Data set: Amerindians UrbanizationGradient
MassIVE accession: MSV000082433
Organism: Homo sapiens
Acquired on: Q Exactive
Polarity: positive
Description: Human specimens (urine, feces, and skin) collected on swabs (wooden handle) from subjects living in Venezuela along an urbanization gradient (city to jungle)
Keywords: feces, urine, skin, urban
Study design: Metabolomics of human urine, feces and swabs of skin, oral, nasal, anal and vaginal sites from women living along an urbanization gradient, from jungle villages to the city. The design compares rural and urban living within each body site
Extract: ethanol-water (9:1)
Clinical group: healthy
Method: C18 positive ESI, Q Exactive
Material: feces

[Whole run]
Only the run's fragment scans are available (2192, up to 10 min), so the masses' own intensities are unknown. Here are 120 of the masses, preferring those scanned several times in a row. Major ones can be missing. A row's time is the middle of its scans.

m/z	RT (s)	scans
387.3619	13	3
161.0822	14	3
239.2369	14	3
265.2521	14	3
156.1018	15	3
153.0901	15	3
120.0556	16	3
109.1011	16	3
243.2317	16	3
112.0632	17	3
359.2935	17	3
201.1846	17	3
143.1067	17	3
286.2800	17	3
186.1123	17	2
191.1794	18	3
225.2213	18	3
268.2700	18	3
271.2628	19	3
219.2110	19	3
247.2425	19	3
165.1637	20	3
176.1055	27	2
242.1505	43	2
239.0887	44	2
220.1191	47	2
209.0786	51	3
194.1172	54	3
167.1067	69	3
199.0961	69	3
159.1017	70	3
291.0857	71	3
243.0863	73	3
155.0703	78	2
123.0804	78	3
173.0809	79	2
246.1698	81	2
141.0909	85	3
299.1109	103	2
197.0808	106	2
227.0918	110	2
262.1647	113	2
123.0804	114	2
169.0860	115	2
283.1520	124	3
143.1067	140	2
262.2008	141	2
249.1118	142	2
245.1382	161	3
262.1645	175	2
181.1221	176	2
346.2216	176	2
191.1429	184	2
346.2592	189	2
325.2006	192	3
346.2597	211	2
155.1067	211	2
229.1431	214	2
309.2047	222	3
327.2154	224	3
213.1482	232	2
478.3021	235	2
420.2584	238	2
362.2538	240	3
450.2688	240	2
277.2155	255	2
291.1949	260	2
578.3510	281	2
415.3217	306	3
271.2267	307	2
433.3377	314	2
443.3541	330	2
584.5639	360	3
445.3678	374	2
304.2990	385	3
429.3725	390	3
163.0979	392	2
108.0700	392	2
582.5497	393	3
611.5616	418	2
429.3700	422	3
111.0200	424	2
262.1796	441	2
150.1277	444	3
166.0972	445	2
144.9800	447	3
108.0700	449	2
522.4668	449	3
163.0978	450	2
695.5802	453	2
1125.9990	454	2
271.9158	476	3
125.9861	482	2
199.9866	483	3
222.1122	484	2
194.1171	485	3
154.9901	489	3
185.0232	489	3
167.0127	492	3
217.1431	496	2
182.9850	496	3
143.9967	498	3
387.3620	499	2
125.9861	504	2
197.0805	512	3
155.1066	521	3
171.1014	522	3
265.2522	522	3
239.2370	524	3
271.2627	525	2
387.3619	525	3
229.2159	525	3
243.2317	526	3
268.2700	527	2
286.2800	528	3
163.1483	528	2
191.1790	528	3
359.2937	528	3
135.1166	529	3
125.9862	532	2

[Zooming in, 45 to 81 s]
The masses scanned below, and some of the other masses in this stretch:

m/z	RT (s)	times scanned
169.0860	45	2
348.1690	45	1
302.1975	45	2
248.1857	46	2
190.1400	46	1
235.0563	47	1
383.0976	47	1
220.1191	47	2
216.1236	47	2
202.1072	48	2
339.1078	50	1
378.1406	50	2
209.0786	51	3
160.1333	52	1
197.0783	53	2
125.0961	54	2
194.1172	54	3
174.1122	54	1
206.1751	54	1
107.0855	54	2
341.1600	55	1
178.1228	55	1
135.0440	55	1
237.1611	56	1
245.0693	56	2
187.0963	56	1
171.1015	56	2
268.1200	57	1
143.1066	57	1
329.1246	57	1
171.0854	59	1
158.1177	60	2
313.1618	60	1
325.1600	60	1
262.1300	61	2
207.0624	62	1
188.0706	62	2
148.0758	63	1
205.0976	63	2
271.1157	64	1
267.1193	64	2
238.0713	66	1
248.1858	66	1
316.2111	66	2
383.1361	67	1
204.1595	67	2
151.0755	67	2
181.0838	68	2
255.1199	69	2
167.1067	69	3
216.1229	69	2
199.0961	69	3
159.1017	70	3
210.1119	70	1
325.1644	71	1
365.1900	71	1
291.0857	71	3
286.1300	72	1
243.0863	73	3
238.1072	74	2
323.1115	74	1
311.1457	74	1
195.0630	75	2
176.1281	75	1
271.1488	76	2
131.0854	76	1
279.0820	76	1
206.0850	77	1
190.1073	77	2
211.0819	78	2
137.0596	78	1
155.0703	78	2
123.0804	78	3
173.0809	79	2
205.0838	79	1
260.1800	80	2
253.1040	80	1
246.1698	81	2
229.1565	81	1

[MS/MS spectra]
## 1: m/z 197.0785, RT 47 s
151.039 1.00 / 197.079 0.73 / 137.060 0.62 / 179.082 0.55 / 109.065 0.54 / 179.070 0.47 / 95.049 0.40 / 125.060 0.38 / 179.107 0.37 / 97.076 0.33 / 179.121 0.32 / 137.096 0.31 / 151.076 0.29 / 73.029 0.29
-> Ion formula probably C8H14NaO4+. The call may need more than this one scan.

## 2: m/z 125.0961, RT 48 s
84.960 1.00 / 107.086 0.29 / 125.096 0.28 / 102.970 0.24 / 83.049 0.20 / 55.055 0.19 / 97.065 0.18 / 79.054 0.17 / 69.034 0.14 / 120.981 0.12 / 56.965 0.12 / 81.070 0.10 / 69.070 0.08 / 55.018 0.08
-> Ion C8H13O+, likely [M+H]+ of C8H12O; structure open.

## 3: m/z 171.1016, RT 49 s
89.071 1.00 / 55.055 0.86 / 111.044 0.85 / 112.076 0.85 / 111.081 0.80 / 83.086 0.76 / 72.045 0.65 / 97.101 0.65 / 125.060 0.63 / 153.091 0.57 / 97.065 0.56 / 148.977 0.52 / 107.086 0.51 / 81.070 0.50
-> Ion C9H15O3+, likely [M+H]+ of C9H14O3; structure open. Confidence 0.85.
Structure candidates for C9H14O3 [M+H]+, most likely first: 0.13 4-hydroxybut-2-enyl 2-methylbut-2-enoate, CC=C(C)C(=O)OCC=CCO; 0.87 not listed
Peak formulas, by exact mass: m/z 55.055 C4H7+; m/z 81.070 C6H9+ loss of C3H6O3; m/z 83.086 C6H11+ loss of C3H4O3; m/z 97.065 C6H9O+ loss of C3H6O2; m/z 97.101 C7H13+ loss of C2H2O3; m/z 107.086 C8H11+ loss of CH2O2 + H2O; m/z 111.044 C6H7O2+ loss of C3H8O; m/z 111.081 C7H11O+ loss of C2H4O2; m/z 125.060 C7H9O2+ loss of C2H6O; m/z 153.091 C9H13O2+ loss of H2O

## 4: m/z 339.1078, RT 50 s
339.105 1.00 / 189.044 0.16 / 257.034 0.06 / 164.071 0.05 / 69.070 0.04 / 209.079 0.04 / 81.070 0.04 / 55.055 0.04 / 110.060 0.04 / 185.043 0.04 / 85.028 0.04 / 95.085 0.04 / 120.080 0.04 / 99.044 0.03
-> Low-mass fragments fit 120.080 C8H10N+, 95.085 C7H11+, 85.028 C4H5O2+, 81.070 C6H9+, 69.070 C5H9+, 55.055 C4H7+. Commonly read as 120.080 (phenylalanine immonium), though other structures fit.

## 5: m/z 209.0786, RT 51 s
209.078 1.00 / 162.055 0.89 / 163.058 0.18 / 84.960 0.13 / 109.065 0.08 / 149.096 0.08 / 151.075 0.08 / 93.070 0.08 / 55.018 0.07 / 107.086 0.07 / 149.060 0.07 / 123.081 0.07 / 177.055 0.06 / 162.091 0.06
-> Ion formula C9H14NaO4+; adduct and structure open. This ion alone may not settle the call.

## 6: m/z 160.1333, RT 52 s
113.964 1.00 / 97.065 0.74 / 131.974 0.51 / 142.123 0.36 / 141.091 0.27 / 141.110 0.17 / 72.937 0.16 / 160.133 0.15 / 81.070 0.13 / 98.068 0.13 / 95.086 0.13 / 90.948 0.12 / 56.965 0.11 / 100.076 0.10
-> Ion formula C8H18NO2+; adduct and structure open. Much of the strong signal is not assigned to this ion.

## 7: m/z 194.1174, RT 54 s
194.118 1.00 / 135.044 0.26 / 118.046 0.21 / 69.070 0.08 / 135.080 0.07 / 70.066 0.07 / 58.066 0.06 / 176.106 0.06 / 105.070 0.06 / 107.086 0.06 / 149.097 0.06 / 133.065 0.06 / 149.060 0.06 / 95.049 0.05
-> Ion C11H16NO2+, likely [M+H]+ of C11H15NO2; structure open. Confidence 0.85.
Structure candidates for C11H15NO2 [M+H]+, most likely first: 0.20 3,4-Methylenedioxy-N-methylamphetamine (MDMA), CNC(C)Cc1ccc2c(c1)OCO2; 0.03 1,3-Benzodioxolylbutanamine, CCC(N)Cc1ccc2c(c1)OCO2; 0.77 not listed
Peak formulas, by exact mass: m/z 58.066 C3H8N+; m/z 69.070 C5H9+; m/z 70.066 C4H8N+; m/z 95.049 C6H7O+ loss of C5H9NO; m/z 105.070 C8H9+ loss of C3H7NO2; m/z 107.086 C8H11+ loss of C3H5NO2; m/z 133.065 C9H9O+ loss of C2H7NO; m/z 135.044 C8H7O2+ loss of C3H9N; m/z 135.080 C9H11O+ loss of C2H5NO; m/z 149.060 C9H9O2+ loss of C2H7N; m/z 149.097 C10H13O+ loss of CH3NO; m/z 176.106 C11H14NO+ loss of H2O; m/z 194.118 C11H16NO2+ precursor

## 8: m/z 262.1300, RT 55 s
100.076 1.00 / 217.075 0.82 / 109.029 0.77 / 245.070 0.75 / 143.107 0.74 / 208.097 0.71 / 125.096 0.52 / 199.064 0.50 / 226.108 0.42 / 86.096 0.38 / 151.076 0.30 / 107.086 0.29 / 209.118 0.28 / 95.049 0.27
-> Ion C11H20NO6+, likely [M+H]+ of C11H19NO6; structure open. This scan alone may not settle the call. Confidence 0.71.
Peak formulas, by exact mass: m/z 86.096 C5H12N+; m/z 95.049 C6H7O+; m/z 100.076 C5H10NO+; m/z 107.086 C8H11+; m/z 109.029 C6H5O2+; m/z 143.107 C8H15O2+; m/z 151.076 C9H11O2+; m/z 208.097 C11H14NO3+ loss of 3 H2O; m/z 226.108 C11H16NO4+ loss of 2 H2O

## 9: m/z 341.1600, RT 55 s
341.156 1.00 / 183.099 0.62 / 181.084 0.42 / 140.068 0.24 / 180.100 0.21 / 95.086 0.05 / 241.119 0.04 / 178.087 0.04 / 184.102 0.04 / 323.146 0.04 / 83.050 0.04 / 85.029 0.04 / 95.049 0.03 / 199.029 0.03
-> Low-mass fragments fit 95.086 C7H11+, 95.049 C6H7O+, 85.029 C4H5O2+, 83.050 C5H7O+.

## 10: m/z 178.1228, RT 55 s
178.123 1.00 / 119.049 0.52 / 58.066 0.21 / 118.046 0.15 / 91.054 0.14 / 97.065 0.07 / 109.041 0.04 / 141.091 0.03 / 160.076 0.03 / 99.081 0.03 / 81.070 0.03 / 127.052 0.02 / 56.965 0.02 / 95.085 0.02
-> Ion formula C11H16NO+; adduct and structure open. Confidence 1.00.
Structure candidates for C11H16NO [M]+, most likely first: 0.16 (2-formylphenyl)methyl-trimethylazanium, C[N+](C)(C)Cc1ccccc1C=O; 0.09 trimethyl(phenacyl)azanium, C[N+](C)(C)CC(=O)c1ccccc1; 0.06 (3-formylphenyl)methyl-trimethylazanium, C[N+](C)(C)Cc1cccc(C=O)c1; 0.69 not listed
Peak formulas, by exact mass: m/z 58.066 C3H8N+; m/z 81.070 C6H9+ loss of C5H7NO; m/z 91.054 C7H7+ loss of C4H9NO; m/z 95.085 C7H11+ loss of C4H5NO; m/z 97.065 C6H9O+ loss of C5H7N; m/z 99.081 C6H11O+ loss of C5H5N; m/z 119.049 C8H7O+ loss of C3H9N; m/z 178.123 C11H16NO+ precursor

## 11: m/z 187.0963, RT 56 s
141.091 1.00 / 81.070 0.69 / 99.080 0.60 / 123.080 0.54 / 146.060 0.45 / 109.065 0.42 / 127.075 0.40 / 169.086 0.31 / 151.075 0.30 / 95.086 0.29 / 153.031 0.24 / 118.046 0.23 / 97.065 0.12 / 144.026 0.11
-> Ion C9H15O4+, likely [M+H]+ of C9H14O4; structure open. Confidence 0.93.
Peak formulas, by exact mass: m/z 81.070 C6H9+; m/z 95.086 C7H11+ loss of C2H4O4; m/z 97.065 C6H9O+ loss of C3H6O3; m/z 99.080 C6H11O+ loss of C3H4O3; m/z 109.065 C7H9O+ loss of C2H6O3; m/z 123.080 C8H11O+ loss of CH2O2 + H2O; m/z 127.075 C7H11O2+ loss of C2H4O2; m/z 141.091 C8H13O2+ loss of CH2O2; m/z 151.075 C9H11O2+ loss of 2 H2O; m/z 169.086 C9H13O3+ loss of H2O

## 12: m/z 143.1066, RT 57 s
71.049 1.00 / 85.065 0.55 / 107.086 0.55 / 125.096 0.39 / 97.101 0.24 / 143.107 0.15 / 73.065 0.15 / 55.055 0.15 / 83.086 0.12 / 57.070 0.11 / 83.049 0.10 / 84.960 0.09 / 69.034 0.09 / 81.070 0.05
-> Ion formula C8H15O2+; adduct and structure open. Confidence 1.00.
Peak formulas, by exact mass: m/z 55.055 C4H7+ loss of C4H8O2; m/z 57.070 C4H9+ loss of C4H6O2; m/z 69.034 C4H5O+ loss of C4H10O; m/z 71.049 C4H7O+ loss of C4H8O; m/z 73.065 C4H9O+ loss of C4H6O; m/z 81.070 C6H9+ loss of C2H6O2; m/z 83.049 C5H7O+ loss of C3H8O; m/z 83.086 C6H11+ loss of C2H4O2; m/z 85.065 C5H9O+ loss of C3H6O; m/z 97.101 C7H13+ loss of CH2O2; m/z 107.086 C8H11+ loss of 2 H2O; m/z 143.107 C8H15O2+ precursor

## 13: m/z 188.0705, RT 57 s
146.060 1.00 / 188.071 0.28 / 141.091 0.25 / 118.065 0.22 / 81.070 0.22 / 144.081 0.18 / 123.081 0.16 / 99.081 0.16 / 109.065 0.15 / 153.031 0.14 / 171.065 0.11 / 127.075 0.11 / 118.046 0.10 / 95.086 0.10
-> Ion formula C11H10NO2+; adduct and structure open. Confidence 0.98.
Peak formulas, by exact mass: m/z 118.065 C8H8N+ loss of C3H2O2; m/z 144.081 C10H10N+ loss of CO2; m/z 146.060 C9H8NO+ loss of C2H2O; m/z 188.071 C11H10NO2+ precursor

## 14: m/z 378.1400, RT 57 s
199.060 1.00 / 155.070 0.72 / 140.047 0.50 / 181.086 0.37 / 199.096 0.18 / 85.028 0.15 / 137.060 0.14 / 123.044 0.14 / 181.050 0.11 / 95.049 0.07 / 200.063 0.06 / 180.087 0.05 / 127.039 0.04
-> Glucosyringic acid, COc1cc(C(=O)O)cc(OC)c1OC1OC(CO)C(O)C(O)C1O or a close isomer (C15H20O10, [M+NH4]+). Confidence 0.94. Likely class: Tannins.
Structure candidates for C15H20O10 [M+NH4]+, most likely first: 0.35 Glucosyringic acid, COc1cc(C(=O)O)cc(OC)c1OC1OC(CO)C(O)C(O)C1O; 0.18 Benzoic acid + 1O, 2MeO, O-Hex, COc1cc(C(=O)OC2OC(CO)C(O)C(O)C2O)cc(OC)c1O; 0.47 not listed
Peak formulas, by exact mass: m/z 85.028 C4H5O2+; m/z 95.049 C6H7O+; m/z 123.044 C7H7O2+; m/z 127.039 C6H7O3+; m/z 137.060 C8H9O2+; m/z 140.047 C7H8O3+•; m/z 155.070 C8H11O3+; m/z 180.087 C6H14NO5+; m/z 181.050 C9H9O4+; m/z 181.086 C10H13O3+; m/z 199.060 C9H11O5+; m/z 199.096 C10H15O4+

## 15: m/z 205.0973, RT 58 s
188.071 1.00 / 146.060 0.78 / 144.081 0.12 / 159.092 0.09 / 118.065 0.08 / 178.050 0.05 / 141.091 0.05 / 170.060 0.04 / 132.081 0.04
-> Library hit: Tryptophan; C11H12N2O2; [M+H]+; NC(Cc1c[nH]c2ccccc12)C(=O)O. Ambiguous: O=C(O)CNCc1c[nH]c2ccccc12 fits too.
Peak formulas, by exact mass: m/z 118.065 C8H8N+ loss of C3H5NO2; m/z 132.081 C9H10N+ loss of C2H3NO2; m/z 144.081 C10H10N+ loss of CH3NO2; m/z 146.060 C9H8NO+ loss of C2H5NO; m/z 159.092 C10H11N2+ loss of CH2O2; m/z 170.060 C11H8NO+ loss of H2O + NH3; m/z 188.071 C11H10NO2+ loss of NH3

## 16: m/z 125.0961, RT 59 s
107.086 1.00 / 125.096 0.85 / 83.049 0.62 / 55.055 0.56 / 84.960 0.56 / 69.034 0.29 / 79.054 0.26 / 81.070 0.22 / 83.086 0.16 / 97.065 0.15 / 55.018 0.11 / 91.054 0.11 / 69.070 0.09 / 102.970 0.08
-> Ion formula probably C8H13O+. May be an in-source fragment. Confidence 0.89.
Peak formulas, by exact mass: m/z 55.018 C3H3O+ loss of C5H10; m/z 55.055 C4H7+ loss of C4H6O; m/z 69.034 C4H5O+ loss of C4H8; m/z 69.070 C5H9+ loss of C3H4O; m/z 79.054 C6H7+ loss of C2H6O; m/z 81.070 C6H9+ loss of C2H4O; m/z 83.049 C5H7O+ loss of C3H6; m/z 83.086 C6H11+ loss of C2H2O; m/z 91.054 C7H7+; m/z 97.065 C6H9O+ loss of C2H4; m/z 107.086 C8H11+ loss of H2O

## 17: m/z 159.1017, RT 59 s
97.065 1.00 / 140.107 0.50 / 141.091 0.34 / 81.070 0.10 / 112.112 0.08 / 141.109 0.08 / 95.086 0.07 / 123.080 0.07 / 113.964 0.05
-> Ion C8H15O3+, likely [M+H]+ of C8H14O3; structure open. Confidence 0.90.
Peak formulas, by exact mass: m/z 81.070 C6H9+ loss of C2H6O3; m/z 95.086 C7H11+ loss of CH2O2 + H2O; m/z 97.065 C6H9O+ loss of C2H6O2; m/z 123.080 C8H11O+ loss of 2 H2O; m/z 141.091 C8H13O2+ loss of H2O

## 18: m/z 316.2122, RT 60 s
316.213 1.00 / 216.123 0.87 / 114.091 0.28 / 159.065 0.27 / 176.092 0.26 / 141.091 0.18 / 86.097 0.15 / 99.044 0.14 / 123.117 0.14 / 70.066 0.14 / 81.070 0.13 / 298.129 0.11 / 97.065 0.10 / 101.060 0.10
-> Ion C16H30NO5+, likely [M+H]+ of C16H29NO5; structure open. Confidence 0.78.
Structure candidates for C16H29NO5 [M+H]+, most likely first: 0.39 COC(=O)CCC(=O)OCCN1C(C)(C)CC(O)CC1(C)C; 0.16 C=C(CC(=O)OC)OOCCN1C(C)(C)CC(O)CC1(C)C; 0.45 not listed
Peak formulas, by exact mass: m/z 70.066 C4H8N+; m/z 81.070 C6H9+; m/z 86.097 C5H12N+; m/z 97.065 C6H9O+; m/z 99.044 C5H7O2+; m/z 101.060 C5H9O2+; m/z 114.091 C6H12NO+; m/z 123.117 C9H15+; m/z 141.091 C8H13O2+; m/z 159.065 C7H11O4+; m/z 176.092 C7H14NO4+; m/z 216.123 C10H18NO4+; m/z 316.213 C16H30NO5+ precursor

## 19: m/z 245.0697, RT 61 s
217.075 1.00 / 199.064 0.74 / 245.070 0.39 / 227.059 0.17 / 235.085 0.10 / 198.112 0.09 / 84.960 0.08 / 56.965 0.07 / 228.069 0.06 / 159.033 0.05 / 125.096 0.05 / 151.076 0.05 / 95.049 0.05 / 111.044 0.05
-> Mass differences fit H2O to 227.059, CO to 217.075, CH2O2 to 199.064. Candidate ion formulas, none certain: C8H13N4O3S+, score 0.76. Top candidate: [M+H]+ of C8H12N4O3S. Assuming C8H13N4O3S+: fragment formulas: 227.059 C8H11N4O2S+, 217.075 C7H13N4O2S+, 199.064 C7H11N4OS+, 159.033 C4H7N4OS+, 111.044 C6H7O2+, 95.049 C6H7O+.

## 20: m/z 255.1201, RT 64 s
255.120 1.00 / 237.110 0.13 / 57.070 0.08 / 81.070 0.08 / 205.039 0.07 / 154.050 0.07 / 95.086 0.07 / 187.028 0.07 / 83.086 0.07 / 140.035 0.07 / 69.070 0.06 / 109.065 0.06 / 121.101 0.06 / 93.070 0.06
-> Ion C11H20NaO5+, likely [M+Na]+ of C11H20O5; structure open. This scan alone may not settle the call. Confidence 0.86.
Peak formulas, by exact mass: m/z 57.070 C4H9+; m/z 69.070 C5H9+; m/z 81.070 C6H9+; m/z 83.086 C6H11+; m/z 93.070 C7H9+; m/z 95.086 C7H11+; m/z 109.065 C7H9O+; m/z 237.110 C11H18NaO4+ loss of H2O; m/z 255.120 C11H20NaO5+ precursor

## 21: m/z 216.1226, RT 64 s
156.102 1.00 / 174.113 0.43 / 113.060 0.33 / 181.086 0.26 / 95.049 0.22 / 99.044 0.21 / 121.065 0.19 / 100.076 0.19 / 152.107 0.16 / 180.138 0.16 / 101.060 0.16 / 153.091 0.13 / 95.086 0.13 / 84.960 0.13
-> Ion formula C10H18NO4+; adduct and structure open. Confidence 1.00.
Peak formulas, by exact mass: m/z 95.049 C6H7O+; m/z 95.086 C7H11+; m/z 99.044 C5H7O2+; m/z 100.076 C5H10NO+; m/z 101.060 C5H9O2+; m/z 113.060 C6H9O2+; m/z 121.065 C8H9O+; m/z 152.107 C9H14NO+ loss of CH2O2 + H2O; m/z 153.091 C9H13O2+ loss of CH5NO2; m/z 156.102 C8H14NO2+ loss of C2H4O2; m/z 174.113 C8H16NO3+ loss of C2H2O; m/z 181.086 C10H13O3+ loss of H2O + NH3

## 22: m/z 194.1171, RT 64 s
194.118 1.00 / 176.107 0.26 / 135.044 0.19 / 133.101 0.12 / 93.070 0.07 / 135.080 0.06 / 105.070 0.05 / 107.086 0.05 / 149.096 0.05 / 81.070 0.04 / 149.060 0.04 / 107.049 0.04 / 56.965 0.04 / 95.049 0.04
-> Ion formula C11H16NO2+; adduct and structure open. Confidence 0.99.
Peak formulas, by exact mass: m/z 81.070 C6H9+; m/z 93.070 C7H9+; m/z 95.049 C6H7O+ loss of C5H9NO; m/z 105.070 C8H9+ loss of C3H7NO2; m/z 107.049 C7H7O+ loss of C4H9NO; m/z 107.086 C8H11+ loss of C3H5NO2; m/z 135.044 C8H7O2+ loss of C3H9N; m/z 135.080 C9H11O+ loss of C2H5NO; m/z 149.060 C9H9O2+ loss of C2H7N; m/z 149.096 C10H13O+ loss of CH3NO; m/z 176.107 C11H14NO+ loss of H2O; m/z 194.118 C11H16NO2+ precursor

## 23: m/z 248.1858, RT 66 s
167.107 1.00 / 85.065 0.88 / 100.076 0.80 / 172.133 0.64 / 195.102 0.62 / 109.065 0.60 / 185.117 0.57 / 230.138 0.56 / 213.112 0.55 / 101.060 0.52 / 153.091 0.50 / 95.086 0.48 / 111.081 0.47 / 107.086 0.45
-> Ion formula probably C12H26NO4+. Confidence 0.53.
Peak formulas, by exact mass: m/z 85.065 C5H9O+; m/z 95.086 C7H11+; m/z 101.060 C5H9O2+; m/z 107.086 C8H11+; m/z 109.065 C7H9O+; m/z 111.081 C7H11O+; m/z 153.091 C9H13O2+; m/z 167.107 C10H15O2+; m/z 172.133 C9H18NO2+ loss of C3H8O2; m/z 185.117 C10H17O3+

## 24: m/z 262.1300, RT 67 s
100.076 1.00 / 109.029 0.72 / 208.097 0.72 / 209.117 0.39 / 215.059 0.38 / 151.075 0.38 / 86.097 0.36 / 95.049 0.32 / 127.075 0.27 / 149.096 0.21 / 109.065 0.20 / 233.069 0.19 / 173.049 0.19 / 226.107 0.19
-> Ion C11H20NO6+, likely [M+H]+ of C11H19NO6; structure open. Confidence 0.80.
Peak formulas, by exact mass: m/z 86.097 C5H12N+; m/z 95.049 C6H7O+; m/z 100.076 C5H10NO+; m/z 109.029 C6H5O2+; m/z 109.065 C7H9O+; m/z 127.075 C7H11O2+; m/z 149.096 C10H13O+; m/z 151.075 C9H11O2+; m/z 208.097 C11H14NO3+ loss of 3 H2O; m/z 226.107 C11H16NO4+ loss of 2 H2O

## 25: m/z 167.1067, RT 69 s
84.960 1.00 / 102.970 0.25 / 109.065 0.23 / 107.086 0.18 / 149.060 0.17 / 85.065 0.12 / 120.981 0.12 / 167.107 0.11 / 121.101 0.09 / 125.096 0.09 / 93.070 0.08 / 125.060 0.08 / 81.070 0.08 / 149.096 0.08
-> Ion C10H15O2+, likely [M+H]+ of C10H14O2; structure open. Much of the strong signal is not assigned to this ion.

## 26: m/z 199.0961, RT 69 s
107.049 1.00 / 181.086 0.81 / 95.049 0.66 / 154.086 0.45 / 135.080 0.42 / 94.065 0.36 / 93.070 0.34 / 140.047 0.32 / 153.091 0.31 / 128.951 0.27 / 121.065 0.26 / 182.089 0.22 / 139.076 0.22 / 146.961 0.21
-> Ion C10H15O4+, likely [M+H]+ of C10H14O4; structure open. Confidence 0.90.
Peak formulas, by exact mass: m/z 93.070 C7H9+; m/z 95.049 C6H7O+; m/z 107.049 C7H7O+ loss of C3H8O3; m/z 121.065 C8H9O+ loss of C2H6O3; m/z 135.080 C9H11O+ loss of CH2O2 + H2O; m/z 139.076 C8H11O2+ loss of C2H4O2; m/z 140.047 C7H8O3+•; m/z 153.091 C9H13O2+ loss of CH2O2; m/z 181.086 C10H13O3+ loss of H2O

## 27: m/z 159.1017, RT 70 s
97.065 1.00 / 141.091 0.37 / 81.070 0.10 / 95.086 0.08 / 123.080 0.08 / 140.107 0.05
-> Ion C8H15O3+, likely [M+H]+ of C8H14O3; structure open. Confidence 0.95.
Peak formulas, by exact mass: m/z 81.070 C6H9+ loss of C2H6O3; m/z 95.086 C7H11+ loss of CH2O2 + H2O; m/z 97.065 C6H9O+ loss of C2H6O2; m/z 123.080 C8H11O+ loss of 2 H2O; m/z 141.091 C8H13O2+ loss of H2O

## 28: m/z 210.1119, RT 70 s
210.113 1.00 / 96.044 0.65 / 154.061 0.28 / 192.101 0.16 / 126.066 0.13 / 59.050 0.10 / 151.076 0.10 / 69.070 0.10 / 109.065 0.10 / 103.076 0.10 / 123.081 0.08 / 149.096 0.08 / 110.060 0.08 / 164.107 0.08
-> Ion formula C11H16NO3+; adduct and structure open. Confidence 0.99.
Peak formulas, by exact mass: m/z 59.050 C3H7O+; m/z 69.070 C5H9+; m/z 96.044 C5H6NO+; m/z 103.076 C5H11O2+; m/z 109.065 C7H9O+; m/z 110.060 C6H8NO+; m/z 123.081 C8H11O+ loss of C3H5NO2; m/z 149.096 C10H13O+ loss of CH3NO2; m/z 151.076 C9H11O2+ loss of C2H5NO; m/z 164.107 C10H14NO+ loss of CH2O2; m/z 192.101 C11H14NO2+ loss of H2O; m/z 210.113 C11H16NO3+ precursor

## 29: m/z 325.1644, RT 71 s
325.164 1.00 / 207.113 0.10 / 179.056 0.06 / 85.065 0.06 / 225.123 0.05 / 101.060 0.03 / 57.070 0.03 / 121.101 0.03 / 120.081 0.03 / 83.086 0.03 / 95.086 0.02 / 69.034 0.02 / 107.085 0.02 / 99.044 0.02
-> Low-mass fragments fit 120.081 C8H10N+, 107.085 C8H11+, 95.086 C7H11+, 83.086 C6H11+, 69.034 C4H5O+, 57.070 C4H9+. Commonly read as 120.081 (phenylalanine immonium), though other structures fit.

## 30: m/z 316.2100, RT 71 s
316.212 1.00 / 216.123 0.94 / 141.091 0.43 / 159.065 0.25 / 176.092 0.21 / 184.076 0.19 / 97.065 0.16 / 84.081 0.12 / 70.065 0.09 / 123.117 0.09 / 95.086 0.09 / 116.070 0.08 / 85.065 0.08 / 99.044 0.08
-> Ion formula probably C16H30NO5+. Confidence 0.73.
Structure candidates for C16H29NO5 [M+H]+, most likely first: 0.19 COC(=O)CCC(=O)OCCN1C(C)(C)CC(O)CC1(C)C; 0.11 C=C(CC(=O)OC)OOCCN1C(C)(C)CC(O)CC1(C)C; 0.70 not listed
Peak formulas, by exact mass: m/z 70.065 C4H8N+; m/z 84.081 C5H10N+; m/z 85.065 C5H9O+; m/z 95.086 C7H11+; m/z 97.065 C6H9O+; m/z 99.044 C5H7O2+; m/z 116.070 C5H10NO2+; m/z 123.117 C9H15+; m/z 141.091 C8H13O2+; m/z 159.065 C7H11O4+; m/z 176.092 C7H14NO4+; m/z 216.123 C10H18NO4+; m/z 316.212 C16H30NO5+ precursor

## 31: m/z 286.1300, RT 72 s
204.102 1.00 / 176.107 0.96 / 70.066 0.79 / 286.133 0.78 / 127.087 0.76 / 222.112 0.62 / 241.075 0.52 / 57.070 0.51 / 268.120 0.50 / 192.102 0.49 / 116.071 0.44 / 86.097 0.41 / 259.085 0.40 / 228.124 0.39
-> Ion formula probably C13H20NO6+. This scan alone may not settle the call. Confidence 0.52.
Peak formulas, by exact mass: m/z 57.070 C4H9+; m/z 70.066 C4H8N+; m/z 86.097 C5H12N+; m/z 116.071 C5H10NO2+; m/z 176.107 C11H14NO+; m/z 192.102 C11H14NO2+ loss of C2H6O4; m/z 204.102 C12H14NO2+; m/z 222.112 C12H16NO3+ loss of CH2O2 + H2O; m/z 228.124 C11H18NO4+ loss of C2H2O2

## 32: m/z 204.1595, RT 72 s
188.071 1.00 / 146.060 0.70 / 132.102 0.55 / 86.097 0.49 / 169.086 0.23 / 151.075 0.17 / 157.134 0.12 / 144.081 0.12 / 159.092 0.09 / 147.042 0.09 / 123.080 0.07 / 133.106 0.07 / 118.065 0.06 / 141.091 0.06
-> Ion formula C10H22NO3+; adduct and structure open. This scan alone may not settle the call. Much of the strong signal is not assigned to this ion.

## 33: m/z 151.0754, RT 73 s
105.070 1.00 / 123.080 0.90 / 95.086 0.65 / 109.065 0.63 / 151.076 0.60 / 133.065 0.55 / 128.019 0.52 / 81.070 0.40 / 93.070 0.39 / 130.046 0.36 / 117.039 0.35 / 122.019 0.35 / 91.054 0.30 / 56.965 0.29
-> Ion formula C9H11O2+; adduct and structure open. Confidence 0.99.
Peak formulas, by exact mass: m/z 81.070 C6H9+ loss of C3H2O2; m/z 91.054 C7H7+ loss of C2H4O2; m/z 93.070 C7H9+ loss of C2H2O2; m/z 95.086 C7H11+ loss of C2O2; m/z 105.070 C8H9+ loss of CH2O2; m/z 109.065 C7H9O+ loss of C2H2O; m/z 123.080 C8H11O+ loss of CO; m/z 133.065 C9H9O+ loss of H2O; m/z 151.076 C9H11O2+ precursor

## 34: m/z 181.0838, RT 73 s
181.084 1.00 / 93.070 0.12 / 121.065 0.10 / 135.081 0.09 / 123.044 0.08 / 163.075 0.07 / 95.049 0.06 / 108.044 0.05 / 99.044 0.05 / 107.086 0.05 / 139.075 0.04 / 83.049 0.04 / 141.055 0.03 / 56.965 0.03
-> This mass peaks at the same time as that of scan 17, and the two masses fit one molecule, C8H14O3, as [M+H]+ there and [M+Na]+ here. That would make the ion C8H14NaO3+.

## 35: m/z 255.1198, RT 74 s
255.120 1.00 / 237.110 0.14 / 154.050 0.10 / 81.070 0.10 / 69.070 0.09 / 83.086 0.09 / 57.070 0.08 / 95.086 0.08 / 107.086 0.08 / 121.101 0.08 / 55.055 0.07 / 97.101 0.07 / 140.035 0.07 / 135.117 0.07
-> Ion C11H20NaO5+, likely [M+Na]+ of C11H20O5; structure open. This scan alone may not settle the call. Confidence 0.89.
Peak formulas, by exact mass: m/z 55.055 C4H7+; m/z 57.070 C4H9+; m/z 69.070 C5H9+; m/z 81.070 C6H9+; m/z 83.086 C6H11+; m/z 95.086 C7H11+; m/z 97.101 C7H13+; m/z 107.086 C8H11+; m/z 237.110 C11H18NaO4+ loss of H2O; m/z 255.120 C11H20NaO5+ precursor

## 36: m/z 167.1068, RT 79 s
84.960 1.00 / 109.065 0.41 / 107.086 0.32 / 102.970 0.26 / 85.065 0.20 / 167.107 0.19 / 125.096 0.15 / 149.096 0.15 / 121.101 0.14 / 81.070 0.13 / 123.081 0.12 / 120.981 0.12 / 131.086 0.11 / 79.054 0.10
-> Ion C10H15O2+, likely [M+H]+ of C10H14O2; structure open. Confidence 0.84.
Peak formulas, by exact mass: m/z 79.054 C6H7+ loss of C4H8O2; m/z 81.070 C6H9+ loss of C4H6O2; m/z 85.065 C5H9O+ loss of C5H6O; m/z 107.086 C8H11+ loss of C2H4O2; m/z 109.065 C7H9O+ loss of C3H6O; m/z 123.081 C8H11O+ loss of C2H4O; m/z 131.086 C10H11+ loss of 2 H2O; m/z 149.096 C10H13O+ loss of H2O; m/z 167.107 C10H15O2+ precursor

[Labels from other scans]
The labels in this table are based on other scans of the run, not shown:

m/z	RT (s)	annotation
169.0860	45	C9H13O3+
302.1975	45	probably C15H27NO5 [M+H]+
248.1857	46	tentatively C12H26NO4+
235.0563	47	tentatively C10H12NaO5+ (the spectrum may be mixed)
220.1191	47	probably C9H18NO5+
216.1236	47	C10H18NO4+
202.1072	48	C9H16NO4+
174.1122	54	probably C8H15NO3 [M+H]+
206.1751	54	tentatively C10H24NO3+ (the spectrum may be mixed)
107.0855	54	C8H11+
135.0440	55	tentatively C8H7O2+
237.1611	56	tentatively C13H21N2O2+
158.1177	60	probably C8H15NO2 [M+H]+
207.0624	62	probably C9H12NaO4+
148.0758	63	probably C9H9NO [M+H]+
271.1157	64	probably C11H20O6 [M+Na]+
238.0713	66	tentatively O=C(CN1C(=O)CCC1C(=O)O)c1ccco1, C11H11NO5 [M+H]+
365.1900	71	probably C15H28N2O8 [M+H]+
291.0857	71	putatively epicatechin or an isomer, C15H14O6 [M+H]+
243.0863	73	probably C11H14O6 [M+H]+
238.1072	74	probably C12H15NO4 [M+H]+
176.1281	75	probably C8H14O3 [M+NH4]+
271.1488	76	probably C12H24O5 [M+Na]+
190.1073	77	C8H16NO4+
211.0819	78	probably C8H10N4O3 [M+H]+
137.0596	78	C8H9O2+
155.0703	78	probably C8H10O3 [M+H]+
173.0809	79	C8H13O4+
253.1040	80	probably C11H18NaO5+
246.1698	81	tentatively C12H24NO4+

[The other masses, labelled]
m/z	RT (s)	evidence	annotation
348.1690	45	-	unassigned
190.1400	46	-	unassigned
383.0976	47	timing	probably [M+Na]+ of the molecule that gives 378.1406 (Glucosyringic acid or an isomer)
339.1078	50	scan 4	unassigned
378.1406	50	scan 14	Glucosyringic acid or an isomer, C15H20O10 [M+NH4]+
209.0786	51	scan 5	probably C9H14NaO4+
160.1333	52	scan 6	probably C8H18NO2+ (the spectrum may be mixed)
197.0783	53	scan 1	tentatively C8H14NaO4+
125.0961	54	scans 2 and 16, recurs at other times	probably C8H12O [M+H]+ (perhaps background, or a peak's tail)
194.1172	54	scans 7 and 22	probably C11H15NO2 [M+H]+
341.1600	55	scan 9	unassigned
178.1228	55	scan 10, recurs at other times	C11H16NO+ (perhaps background, or a peak's tail)
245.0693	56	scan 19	unassigned
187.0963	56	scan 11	probably C9H14O4 [M+H]+
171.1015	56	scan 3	probably C9H14O3 [M+H]+
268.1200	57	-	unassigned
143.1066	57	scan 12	C8H15O2+
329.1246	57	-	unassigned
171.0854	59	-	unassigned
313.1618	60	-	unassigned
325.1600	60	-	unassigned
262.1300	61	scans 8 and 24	probably C11H19NO6 [M+H]+
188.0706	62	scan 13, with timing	probably [M+H-NH3]+ of the molecule that gives 205.0976 (putatively Tryptophan or an isomer)
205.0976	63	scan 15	putatively Tryptophan or an isomer, C11H12N2O2 [M+H]+
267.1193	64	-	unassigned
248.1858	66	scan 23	tentatively C12H26NO4+
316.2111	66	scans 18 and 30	probably C16H29NO5 [M+H]+
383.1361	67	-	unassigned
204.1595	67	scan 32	probably C10H22NO3+ (the spectrum may be mixed)
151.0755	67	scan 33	C9H11O2+
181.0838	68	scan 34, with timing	probably [M+Na]+ of the molecule that gives 159.1017 (C8H14O3)
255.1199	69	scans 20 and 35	probably C11H20O5 [M+Na]+
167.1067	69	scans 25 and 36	probably C10H14O2 [M+H]+ (the spectrum may be mixed)
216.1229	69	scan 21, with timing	probably [M+NH4]+ of the molecule that gives 199.0961 (C10H14O4)
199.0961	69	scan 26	probably C10H14O4 [M+H]+
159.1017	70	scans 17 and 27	probably C8H14O3 [M+H]+
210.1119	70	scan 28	C11H16NO3+
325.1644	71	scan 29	unassigned
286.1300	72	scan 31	tentatively C13H20NO6+
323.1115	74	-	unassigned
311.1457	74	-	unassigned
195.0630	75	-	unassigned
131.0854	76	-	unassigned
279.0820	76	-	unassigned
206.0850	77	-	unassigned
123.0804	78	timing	probably [M+H-2H2O]+ of the molecule that gives 176.1281 (C8H14O3)
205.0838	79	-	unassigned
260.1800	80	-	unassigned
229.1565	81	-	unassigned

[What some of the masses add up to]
- At 50 s, 2 masses probably come from one molecule, Glucosyringic acid or an isomer (C15H20O10): 378.1406 [M+NH4]+ and 383.0976 [M+Na]+.
- At 63 s, 2 masses probably come from one molecule, putatively Tryptophan or an isomer (C11H12N2O2): 205.0976 [M+H]+ and 188.0706 [M+H-NH3]+.
- At 69 s, 2 masses probably come from one molecule, C10H14O4: 199.0961 [M+H]+ and 216.1229 [M+NH4]+.
- At 70 s, 2 masses probably come from one molecule, C8H14O3: 159.1017 [M+H]+ and 181.0838 [M+Na]+.
- At 75 s, 2 masses probably come from one molecule, C8H14O3: 176.1281 [M+NH4]+ and 123.0804 [M+H-2H2O]+.